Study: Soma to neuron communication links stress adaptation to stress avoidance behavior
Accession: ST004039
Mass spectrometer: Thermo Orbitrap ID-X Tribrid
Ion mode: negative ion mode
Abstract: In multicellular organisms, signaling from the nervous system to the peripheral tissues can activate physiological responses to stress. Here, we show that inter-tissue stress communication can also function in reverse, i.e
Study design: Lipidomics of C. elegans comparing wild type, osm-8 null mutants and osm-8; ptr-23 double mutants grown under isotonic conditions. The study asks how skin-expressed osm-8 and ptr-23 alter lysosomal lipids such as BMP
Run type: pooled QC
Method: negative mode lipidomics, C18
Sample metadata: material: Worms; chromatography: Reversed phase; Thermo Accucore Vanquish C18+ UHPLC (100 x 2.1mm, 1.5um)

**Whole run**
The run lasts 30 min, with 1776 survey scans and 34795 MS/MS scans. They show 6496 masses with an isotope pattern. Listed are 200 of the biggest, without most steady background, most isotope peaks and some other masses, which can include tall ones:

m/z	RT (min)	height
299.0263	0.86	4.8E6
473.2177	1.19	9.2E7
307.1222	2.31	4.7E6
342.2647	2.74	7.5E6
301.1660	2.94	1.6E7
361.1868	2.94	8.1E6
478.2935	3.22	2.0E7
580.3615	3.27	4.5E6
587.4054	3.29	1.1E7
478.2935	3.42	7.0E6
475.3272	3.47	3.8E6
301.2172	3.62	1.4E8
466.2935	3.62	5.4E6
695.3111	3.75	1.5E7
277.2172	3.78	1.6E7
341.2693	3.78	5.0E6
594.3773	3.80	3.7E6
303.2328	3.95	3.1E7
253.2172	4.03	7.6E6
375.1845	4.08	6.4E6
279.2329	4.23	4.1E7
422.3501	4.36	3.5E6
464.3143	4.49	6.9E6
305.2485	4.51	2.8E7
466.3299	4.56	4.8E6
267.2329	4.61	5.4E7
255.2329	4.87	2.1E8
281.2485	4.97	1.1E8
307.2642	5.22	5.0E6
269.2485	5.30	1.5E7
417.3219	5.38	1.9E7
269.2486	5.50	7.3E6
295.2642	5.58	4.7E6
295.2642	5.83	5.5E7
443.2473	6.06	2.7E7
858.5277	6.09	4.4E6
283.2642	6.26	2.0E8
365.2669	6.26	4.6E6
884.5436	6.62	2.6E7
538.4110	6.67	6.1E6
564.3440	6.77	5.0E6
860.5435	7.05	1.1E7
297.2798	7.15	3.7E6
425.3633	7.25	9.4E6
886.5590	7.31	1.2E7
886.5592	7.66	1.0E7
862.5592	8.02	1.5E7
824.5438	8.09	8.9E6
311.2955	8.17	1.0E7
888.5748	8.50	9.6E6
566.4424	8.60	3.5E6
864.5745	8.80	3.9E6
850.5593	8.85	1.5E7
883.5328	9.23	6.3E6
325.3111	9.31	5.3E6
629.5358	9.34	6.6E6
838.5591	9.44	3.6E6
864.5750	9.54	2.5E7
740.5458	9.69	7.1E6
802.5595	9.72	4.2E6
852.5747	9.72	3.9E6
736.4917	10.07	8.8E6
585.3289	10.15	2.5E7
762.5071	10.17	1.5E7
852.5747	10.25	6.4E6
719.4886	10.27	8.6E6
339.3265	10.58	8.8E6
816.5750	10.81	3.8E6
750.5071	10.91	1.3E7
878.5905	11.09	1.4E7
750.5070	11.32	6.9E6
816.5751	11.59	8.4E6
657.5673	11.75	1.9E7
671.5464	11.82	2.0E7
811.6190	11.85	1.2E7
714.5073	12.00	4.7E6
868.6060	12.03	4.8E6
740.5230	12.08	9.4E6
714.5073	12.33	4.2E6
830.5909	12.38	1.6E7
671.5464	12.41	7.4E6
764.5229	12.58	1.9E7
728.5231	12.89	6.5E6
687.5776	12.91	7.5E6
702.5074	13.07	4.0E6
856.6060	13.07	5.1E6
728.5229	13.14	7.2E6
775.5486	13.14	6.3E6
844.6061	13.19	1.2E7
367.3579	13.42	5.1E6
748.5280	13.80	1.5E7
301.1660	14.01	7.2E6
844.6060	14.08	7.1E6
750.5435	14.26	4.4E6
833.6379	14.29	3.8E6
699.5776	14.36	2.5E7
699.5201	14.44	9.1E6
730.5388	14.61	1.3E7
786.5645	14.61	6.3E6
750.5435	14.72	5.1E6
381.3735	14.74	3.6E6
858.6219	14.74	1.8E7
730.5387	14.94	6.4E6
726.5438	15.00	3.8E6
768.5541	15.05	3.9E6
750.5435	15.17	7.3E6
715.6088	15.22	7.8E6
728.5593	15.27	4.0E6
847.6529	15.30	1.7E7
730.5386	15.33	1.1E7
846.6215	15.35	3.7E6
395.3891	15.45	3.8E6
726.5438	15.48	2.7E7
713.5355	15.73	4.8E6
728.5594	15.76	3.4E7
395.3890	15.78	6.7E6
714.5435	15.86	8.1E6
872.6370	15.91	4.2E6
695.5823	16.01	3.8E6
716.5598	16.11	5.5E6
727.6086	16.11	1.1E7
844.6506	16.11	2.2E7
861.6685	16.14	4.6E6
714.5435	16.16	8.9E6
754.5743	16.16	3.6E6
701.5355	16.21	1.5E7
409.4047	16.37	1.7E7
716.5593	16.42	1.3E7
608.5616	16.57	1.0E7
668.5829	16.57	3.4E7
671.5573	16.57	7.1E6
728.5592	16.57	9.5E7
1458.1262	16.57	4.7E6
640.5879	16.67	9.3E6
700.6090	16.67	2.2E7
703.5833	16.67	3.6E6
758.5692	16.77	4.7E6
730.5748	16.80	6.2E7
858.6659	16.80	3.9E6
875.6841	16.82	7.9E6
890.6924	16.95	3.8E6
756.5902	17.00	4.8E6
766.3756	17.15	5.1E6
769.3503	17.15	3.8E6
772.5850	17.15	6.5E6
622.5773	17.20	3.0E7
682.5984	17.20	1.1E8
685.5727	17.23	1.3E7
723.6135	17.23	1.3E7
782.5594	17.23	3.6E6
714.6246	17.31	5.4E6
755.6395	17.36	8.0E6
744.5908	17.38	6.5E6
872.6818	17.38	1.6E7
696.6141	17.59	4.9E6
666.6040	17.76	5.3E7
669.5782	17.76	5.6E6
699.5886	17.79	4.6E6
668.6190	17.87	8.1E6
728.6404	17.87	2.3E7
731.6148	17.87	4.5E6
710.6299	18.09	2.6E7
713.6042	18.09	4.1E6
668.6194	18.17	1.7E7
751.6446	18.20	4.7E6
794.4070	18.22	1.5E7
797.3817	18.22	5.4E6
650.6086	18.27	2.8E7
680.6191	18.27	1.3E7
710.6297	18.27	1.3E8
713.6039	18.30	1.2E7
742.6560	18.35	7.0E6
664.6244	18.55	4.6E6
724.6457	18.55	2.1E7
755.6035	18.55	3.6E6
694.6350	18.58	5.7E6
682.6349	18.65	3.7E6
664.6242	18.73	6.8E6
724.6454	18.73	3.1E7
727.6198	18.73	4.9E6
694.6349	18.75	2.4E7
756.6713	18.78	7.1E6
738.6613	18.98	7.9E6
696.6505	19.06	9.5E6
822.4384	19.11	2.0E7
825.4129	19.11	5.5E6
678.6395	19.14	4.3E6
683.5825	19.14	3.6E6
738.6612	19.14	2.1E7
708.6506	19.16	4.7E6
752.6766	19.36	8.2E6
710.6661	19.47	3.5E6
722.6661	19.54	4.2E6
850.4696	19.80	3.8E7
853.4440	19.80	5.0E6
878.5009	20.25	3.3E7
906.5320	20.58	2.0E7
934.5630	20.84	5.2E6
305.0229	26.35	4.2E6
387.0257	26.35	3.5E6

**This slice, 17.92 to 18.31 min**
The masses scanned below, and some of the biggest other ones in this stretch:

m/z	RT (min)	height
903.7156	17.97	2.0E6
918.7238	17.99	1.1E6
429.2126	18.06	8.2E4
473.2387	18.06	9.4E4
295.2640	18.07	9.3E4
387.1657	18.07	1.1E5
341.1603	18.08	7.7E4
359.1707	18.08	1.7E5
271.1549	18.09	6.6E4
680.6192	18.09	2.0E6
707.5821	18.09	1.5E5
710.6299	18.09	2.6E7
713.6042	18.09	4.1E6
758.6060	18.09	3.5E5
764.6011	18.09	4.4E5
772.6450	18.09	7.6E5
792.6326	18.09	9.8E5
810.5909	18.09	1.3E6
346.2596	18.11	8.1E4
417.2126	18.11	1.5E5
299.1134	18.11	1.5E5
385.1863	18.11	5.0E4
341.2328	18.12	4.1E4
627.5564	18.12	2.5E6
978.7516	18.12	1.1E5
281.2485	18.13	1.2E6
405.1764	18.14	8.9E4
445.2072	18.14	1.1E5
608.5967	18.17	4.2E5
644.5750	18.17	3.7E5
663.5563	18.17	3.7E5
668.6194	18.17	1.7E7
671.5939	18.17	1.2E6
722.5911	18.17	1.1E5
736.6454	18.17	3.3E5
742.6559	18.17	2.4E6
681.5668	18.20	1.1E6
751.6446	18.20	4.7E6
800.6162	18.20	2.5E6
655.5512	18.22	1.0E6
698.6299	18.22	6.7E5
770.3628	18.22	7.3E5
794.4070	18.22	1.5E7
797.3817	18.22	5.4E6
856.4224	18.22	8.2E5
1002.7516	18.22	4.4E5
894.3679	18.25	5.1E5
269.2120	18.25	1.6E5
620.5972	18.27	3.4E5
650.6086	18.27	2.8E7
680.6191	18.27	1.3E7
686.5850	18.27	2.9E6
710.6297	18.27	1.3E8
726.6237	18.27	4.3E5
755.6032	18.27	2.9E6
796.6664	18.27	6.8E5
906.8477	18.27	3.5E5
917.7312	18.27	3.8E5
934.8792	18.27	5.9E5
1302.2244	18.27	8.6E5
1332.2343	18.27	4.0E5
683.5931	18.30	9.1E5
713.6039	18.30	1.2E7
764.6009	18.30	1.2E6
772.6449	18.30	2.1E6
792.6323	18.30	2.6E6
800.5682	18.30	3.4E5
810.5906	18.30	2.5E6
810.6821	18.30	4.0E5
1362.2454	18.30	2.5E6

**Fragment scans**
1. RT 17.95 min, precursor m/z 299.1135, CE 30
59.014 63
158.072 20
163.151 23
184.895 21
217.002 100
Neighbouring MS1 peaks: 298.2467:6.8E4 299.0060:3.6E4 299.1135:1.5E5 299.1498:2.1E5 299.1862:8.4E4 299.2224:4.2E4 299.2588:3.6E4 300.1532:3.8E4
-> Best ion formula, uncertain: C14H19O7-. A better scan would help confirm this. The spectrum may be mixed.

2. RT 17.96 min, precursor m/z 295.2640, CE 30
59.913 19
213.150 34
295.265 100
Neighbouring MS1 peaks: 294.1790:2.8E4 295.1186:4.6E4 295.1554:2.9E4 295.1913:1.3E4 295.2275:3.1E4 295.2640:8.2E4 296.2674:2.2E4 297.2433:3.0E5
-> Ion formula C19H35O2-; adduct and structure open. Possibly formed in the source. The spectrum may be mixed.

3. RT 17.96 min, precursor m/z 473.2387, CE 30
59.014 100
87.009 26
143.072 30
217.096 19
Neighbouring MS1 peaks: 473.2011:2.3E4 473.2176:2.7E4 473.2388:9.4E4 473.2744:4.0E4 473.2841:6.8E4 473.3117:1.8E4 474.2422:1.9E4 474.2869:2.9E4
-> Best ion formula, uncertain: C23H37O10-. This ion alone may not settle the call. The spectrum may be mixed.
Peak assignments: 87.009: C3H3O3-; 59.014: C2H3O2-

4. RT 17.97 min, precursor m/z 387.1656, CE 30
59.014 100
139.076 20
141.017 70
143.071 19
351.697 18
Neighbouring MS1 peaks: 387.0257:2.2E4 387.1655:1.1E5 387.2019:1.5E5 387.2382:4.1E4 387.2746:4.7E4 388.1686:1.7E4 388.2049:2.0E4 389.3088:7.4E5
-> Best ion formula, uncertain: C18H27O9-. The spectrum may be mixed.
Peak assignments: 143.071: C7H11O3-; 139.076: C8H11O2-; 59.014: C2H3O2-

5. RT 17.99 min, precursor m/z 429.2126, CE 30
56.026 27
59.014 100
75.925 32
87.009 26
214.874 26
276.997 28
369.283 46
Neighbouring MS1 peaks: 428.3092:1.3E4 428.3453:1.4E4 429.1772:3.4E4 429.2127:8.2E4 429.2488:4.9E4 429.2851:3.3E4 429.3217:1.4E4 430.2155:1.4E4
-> Best ion formula, uncertain: C21H33O9-. A better scan would help confirm this. The spectrum may be mixed.
Peak assignments: 87.009: C3H3O3-; 59.014: C2H3O2-

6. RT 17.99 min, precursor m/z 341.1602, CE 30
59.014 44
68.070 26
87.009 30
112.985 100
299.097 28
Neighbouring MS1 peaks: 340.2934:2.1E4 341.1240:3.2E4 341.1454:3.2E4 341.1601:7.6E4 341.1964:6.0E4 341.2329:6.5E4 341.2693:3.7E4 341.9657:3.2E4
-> Best ion formula, uncertain: C17H25O7-. Much of the strong signal is not assigned to this ion. The spectrum may be mixed.

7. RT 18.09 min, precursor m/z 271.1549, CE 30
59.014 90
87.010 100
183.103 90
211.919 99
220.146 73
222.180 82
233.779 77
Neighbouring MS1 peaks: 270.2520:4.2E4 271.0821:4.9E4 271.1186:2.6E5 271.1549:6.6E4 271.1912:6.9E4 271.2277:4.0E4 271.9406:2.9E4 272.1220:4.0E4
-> Best ion formula, uncertain: C14H23O5-. A better scan would help confirm this. The spectrum may be mixed.

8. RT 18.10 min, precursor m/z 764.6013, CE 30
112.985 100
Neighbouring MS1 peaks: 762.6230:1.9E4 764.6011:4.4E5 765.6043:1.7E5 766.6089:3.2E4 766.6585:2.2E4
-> A weak lead: Cer 41:1;O3, C41H81NO4, [M+CF3COO]-. This ion alone may not settle the call.
Peak assignments: 112.985: C2F3O2-

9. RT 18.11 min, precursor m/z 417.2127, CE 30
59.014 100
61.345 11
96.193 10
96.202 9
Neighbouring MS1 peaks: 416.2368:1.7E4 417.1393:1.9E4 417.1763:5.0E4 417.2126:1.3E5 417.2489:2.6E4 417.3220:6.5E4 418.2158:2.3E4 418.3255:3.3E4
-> Ion formula C20H33O9-; adduct and structure open. A better scan would help confirm this. The spectrum may be mixed.
Peak assignments: 59.014: C2H3O2-

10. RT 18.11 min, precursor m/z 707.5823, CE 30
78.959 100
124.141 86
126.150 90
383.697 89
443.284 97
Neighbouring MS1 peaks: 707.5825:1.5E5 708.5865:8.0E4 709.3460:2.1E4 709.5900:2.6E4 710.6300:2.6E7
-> Best ion formula, uncertain: C43H79O7-. A better scan would help confirm this. Much of the strong signal is not assigned to this ion.

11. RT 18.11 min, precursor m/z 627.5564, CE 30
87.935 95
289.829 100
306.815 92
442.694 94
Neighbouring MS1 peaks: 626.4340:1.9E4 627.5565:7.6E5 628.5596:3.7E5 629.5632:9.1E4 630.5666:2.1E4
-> Best ion formula, uncertain: C38H75O6-. Much of the strong signal is not assigned to this ion.

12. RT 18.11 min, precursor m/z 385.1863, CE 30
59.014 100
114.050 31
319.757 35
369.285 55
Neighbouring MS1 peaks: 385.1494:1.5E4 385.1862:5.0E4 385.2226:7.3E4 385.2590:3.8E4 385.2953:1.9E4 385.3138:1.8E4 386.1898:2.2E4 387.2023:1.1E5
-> Best ion formula, uncertain: C19H29O8-. A better scan would help confirm this. Much of the strong signal is not assigned to this ion. The spectrum may be mixed.

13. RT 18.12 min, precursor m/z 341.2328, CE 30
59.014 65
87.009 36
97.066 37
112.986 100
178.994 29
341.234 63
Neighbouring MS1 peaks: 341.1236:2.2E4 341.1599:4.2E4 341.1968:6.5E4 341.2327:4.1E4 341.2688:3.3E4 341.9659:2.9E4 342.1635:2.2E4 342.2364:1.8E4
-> Best ion formula, uncertain: C19H33O5-. The spectrum may be mixed.
Peak assignments: 341.234: precursor; 97.066: C6H9O-; 87.009: C3H3O3-; 59.014: C2H3O2-

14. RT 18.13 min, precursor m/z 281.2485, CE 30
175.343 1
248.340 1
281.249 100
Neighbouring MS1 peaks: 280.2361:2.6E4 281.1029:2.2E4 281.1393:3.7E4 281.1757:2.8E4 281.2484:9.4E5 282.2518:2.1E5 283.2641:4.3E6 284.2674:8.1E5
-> Best ion formula, uncertain: C18H33O2-. A better scan would help confirm this.

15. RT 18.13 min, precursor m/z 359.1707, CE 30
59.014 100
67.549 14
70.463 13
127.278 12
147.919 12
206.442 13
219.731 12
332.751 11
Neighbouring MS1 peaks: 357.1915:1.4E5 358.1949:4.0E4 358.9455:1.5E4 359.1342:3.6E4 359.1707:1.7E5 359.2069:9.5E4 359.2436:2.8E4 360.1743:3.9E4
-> Ion formula C17H27O8-; adduct and structure open. The spectrum may be mixed.
Peak assignments: 59.014: C2H3O2-

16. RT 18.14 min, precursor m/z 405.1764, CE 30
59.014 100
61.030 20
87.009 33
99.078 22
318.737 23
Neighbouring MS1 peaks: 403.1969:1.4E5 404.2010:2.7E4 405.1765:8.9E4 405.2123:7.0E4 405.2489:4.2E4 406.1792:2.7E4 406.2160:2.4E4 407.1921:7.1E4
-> Best ion formula, uncertain: C18H29O10-. The spectrum may be mixed.
Peak assignments: 87.009: C3H3O3-; 61.030: C2H5O2-; 59.014: C2H3O2-

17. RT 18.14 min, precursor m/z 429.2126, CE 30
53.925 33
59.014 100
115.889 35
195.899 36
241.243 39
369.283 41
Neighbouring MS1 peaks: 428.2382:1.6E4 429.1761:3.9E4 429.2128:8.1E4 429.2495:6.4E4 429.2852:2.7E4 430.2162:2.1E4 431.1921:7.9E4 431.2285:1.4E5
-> Best ion formula, uncertain: C21H33O9-. A better scan would help confirm this. Much of the strong signal is not assigned to this ion. The spectrum may be mixed.

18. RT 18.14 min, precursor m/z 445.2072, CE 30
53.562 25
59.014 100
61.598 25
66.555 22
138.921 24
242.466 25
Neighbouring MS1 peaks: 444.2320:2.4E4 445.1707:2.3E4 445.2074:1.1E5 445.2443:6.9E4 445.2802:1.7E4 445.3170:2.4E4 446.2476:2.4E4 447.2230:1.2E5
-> Best ion formula, uncertain: C21H33O10-. A better scan would help confirm this. Much of the strong signal is not assigned to this ion. The spectrum may be mixed.

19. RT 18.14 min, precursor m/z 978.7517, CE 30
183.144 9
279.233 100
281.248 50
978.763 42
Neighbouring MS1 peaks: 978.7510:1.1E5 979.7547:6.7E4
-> Best ion formula, uncertain: C57H105NO9P-.
Peak assignments: 978.763: precursor; 281.248: C18H33O2-; 279.233: C18H31O2-

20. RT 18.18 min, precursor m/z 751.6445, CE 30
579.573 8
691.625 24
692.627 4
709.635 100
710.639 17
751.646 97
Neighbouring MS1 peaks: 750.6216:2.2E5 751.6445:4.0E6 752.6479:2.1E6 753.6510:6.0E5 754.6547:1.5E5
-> Ion formula C46H87O7-; adduct and structure open.
Peak assignments: 751.646: precursor; 709.635: C44H85O6- (C2H2O lost); 691.625: C44H83O5- (C2H4O2 lost); 579.573: C38H75O3-

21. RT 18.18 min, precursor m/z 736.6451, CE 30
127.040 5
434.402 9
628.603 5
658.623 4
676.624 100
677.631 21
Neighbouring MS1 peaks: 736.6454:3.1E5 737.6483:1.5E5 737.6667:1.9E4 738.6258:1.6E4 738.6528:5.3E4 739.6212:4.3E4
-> Ion C45H86NO6-, likely [M+CH3COO]- of C43H83NO4; structure open. Class: Fatty Acyls.
Peak assignments: 676.624: C43H82NO4- (C2H4O2 lost); 628.603: C42H78NO2-; 127.040: C6H7O3-

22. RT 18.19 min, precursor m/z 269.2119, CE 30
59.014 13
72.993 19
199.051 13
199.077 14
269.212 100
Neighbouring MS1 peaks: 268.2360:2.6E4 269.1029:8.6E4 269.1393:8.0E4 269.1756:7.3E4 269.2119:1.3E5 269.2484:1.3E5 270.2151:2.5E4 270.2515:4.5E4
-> Ion formula C16H29O3-; adduct and structure open.
Peak assignments: 269.212: precursor; 72.993: C2HO3-; 59.014: C2H3O2-

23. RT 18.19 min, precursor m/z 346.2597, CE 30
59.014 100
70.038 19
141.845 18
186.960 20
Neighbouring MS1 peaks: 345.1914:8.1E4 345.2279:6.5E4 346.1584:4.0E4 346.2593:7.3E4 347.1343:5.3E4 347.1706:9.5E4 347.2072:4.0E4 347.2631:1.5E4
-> Ion formula C18H36NO5-; adduct and structure open.
Peak assignments: 59.014: C2H3O2-

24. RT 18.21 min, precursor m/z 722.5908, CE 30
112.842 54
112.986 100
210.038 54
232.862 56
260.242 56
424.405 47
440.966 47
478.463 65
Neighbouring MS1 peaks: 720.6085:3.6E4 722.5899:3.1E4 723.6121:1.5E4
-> Ion formula C41H81NNaO7-; adduct and structure open. This ion alone may not settle the call.
Peak assignments: 478.463: C31H60NO2-; 112.986: C2H2NaO4-

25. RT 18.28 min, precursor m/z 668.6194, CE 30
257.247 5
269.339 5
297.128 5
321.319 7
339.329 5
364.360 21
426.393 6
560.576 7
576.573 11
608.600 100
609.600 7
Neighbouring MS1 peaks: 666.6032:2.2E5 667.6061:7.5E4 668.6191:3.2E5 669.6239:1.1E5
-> Lipid Cer 39:0;O2 (C39H79NO3, [M+CH3COO]-); chains and positions are not fixed.
Peak assignments: 608.600: C39H78NO3- (C2H4O2 lost); 576.573: C38H74NO2- (C3H8O3 lost); 560.576: C38H74NO-

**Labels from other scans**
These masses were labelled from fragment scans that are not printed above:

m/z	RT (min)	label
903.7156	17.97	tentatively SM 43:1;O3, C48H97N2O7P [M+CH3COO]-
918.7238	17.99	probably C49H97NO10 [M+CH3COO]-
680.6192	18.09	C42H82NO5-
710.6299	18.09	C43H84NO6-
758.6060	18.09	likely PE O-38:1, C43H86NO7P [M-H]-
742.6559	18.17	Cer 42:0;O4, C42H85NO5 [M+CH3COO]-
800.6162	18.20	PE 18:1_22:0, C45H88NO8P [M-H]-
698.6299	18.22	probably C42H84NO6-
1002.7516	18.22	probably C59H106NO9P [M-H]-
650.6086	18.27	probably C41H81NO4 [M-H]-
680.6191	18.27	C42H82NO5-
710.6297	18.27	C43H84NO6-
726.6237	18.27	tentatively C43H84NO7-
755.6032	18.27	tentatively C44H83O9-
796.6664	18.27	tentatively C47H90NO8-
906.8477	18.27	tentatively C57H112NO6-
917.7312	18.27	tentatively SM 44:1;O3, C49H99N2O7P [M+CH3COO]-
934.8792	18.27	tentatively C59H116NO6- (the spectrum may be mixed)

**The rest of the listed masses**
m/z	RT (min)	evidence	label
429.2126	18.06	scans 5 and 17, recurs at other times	tentatively C21H33O9- (the spectrum may be mixed) (perhaps background, or a peak's tail)
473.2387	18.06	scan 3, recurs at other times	tentatively C23H37O10- (the spectrum may be mixed) (perhaps background, or a peak's tail)
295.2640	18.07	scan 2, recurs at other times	probably C19H35O2- (the spectrum may be mixed) (perhaps background, or a peak's tail)
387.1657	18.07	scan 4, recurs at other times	tentatively C18H27O9- (the spectrum may be mixed) (perhaps background, or a peak's tail)
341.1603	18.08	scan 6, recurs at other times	tentatively C17H25O7- (the spectrum may be mixed) (perhaps background, or a peak's tail)
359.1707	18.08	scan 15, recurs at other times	C17H27O8- (the spectrum may be mixed) (perhaps background, or a peak's tail)
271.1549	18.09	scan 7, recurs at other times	tentatively C14H23O5- (the spectrum may be mixed) (perhaps background, or a peak's tail)
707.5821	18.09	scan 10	tentatively C43H79O7- (the spectrum may be mixed)
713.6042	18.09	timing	probably [M+NO3]- of the molecule that gives 764.6011 (tentatively Cer 41:1;O3)
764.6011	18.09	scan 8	tentatively Cer 41:1;O3, C41H81NO4 [M+CF3COO]-
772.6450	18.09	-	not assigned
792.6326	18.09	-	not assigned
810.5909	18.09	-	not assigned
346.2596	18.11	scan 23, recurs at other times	C18H36NO5- (perhaps background, or a peak's tail)
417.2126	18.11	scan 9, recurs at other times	probably C20H33O9- (the spectrum may be mixed) (perhaps background, or a peak's tail)
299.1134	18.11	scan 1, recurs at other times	tentatively C14H19O7- (the spectrum may be mixed) (perhaps background, or a peak's tail)
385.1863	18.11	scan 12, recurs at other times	tentatively C19H29O8- (the spectrum may be mixed) (perhaps background, or a peak's tail)
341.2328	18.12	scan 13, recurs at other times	tentatively C19H33O5- (the spectrum may be mixed) (perhaps background, or a peak's tail)
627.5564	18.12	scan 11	tentatively C38H75O6- (the spectrum may be mixed)
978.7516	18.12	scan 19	tentatively C57H105NO9P-
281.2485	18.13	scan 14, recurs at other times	tentatively C18H33O2- (perhaps background, or a peak's tail)
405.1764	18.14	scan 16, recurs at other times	tentatively C18H29O10- (the spectrum may be mixed) (perhaps background, or a peak's tail)
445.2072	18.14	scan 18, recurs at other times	tentatively C21H33O10- (the spectrum may be mixed) (perhaps background, or a peak's tail)
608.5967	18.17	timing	probably [M-H]- of the molecule that gives 668.6194 (Cer 39:0;O2)
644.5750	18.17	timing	probably [M+Cl]- of the molecule that gives 668.6194 (Cer 39:0;O2)
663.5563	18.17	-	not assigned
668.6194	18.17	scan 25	Cer 39:0;O2, C39H79NO3 [M+CH3COO]-
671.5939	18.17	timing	probably [M+NO3]- of the molecule that gives 668.6194 (Cer 39:0;O2)
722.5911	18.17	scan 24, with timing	probably C41H81NNaO7-, though it may just be [M+CF3COO]- of the molecule that gives 668.6194 (Cer 39:0;O2)
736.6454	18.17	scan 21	probably C43H83NO4 [M+CH3COO]-
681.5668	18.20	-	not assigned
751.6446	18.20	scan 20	C46H87O7-
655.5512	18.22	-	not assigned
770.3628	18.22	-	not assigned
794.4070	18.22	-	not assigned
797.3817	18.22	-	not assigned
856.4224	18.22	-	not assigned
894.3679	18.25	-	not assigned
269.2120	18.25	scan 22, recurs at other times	C16H29O3- (perhaps background, or a peak's tail)
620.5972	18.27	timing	probably [M-H]- of the molecule that gives 680.6191 (C40H79NO3)
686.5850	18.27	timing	probably [M+Cl]- of the molecule that gives 650.6086 (C41H81NO4)
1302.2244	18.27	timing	probably [2M-H]- of the molecule that gives 650.6086 (C41H81NO4)
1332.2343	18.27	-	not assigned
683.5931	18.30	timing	probably [M+NO3]- of the molecule that gives 680.6191 (C40H79NO3)
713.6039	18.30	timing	probably [M+NO3]- of the molecule that gives 650.6086 (C41H81NO4)
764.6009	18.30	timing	probably [M+CF3COO]- of the molecule that gives 650.6086 (C41H81NO4)
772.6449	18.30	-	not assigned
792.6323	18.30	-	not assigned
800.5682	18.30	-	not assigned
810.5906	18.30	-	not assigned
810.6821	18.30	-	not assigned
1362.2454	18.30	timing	probably [2M-H]- of the molecule that gives 726.6237 (tentatively C42H83NO5)

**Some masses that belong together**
- At 18.09 min, 2 masses probably come from one molecule, tentatively Cer 41:1;O3 (C41H81NO4): 764.6011 [M+CF3COO]- and 713.6042 [M+NO3]-.
- At 18.17 min, 4 masses probably come from one molecule, Cer 39:0;O2 (C39H79NO3): 668.6194 [M+CH3COO]-, 608.5967 [M-H]-, 644.5750 [M+Cl]- and 671.5939 [M+NO3]-.
- At 18.27 min, 5 masses probably come from one molecule, C41H81NO4: 650.6086 [M-H]-, 686.5850 [M+Cl]-, 713.6039 [M+NO3]-, 764.6009 [M+CF3COO]- and 1302.2244 [2M-H]-.
- At 18.27 min, 3 masses probably come from one molecule, C40H79NO3: 680.6191 [M+CH3COO]-, 620.5972 [M-H]- and 683.5931 [M+NO3]-.
- At 18.27 min, 2 masses probably come from one molecule, C42H83NO5: 726.6237 [M+HCOO]- and 1362.2454 [2M-H]-.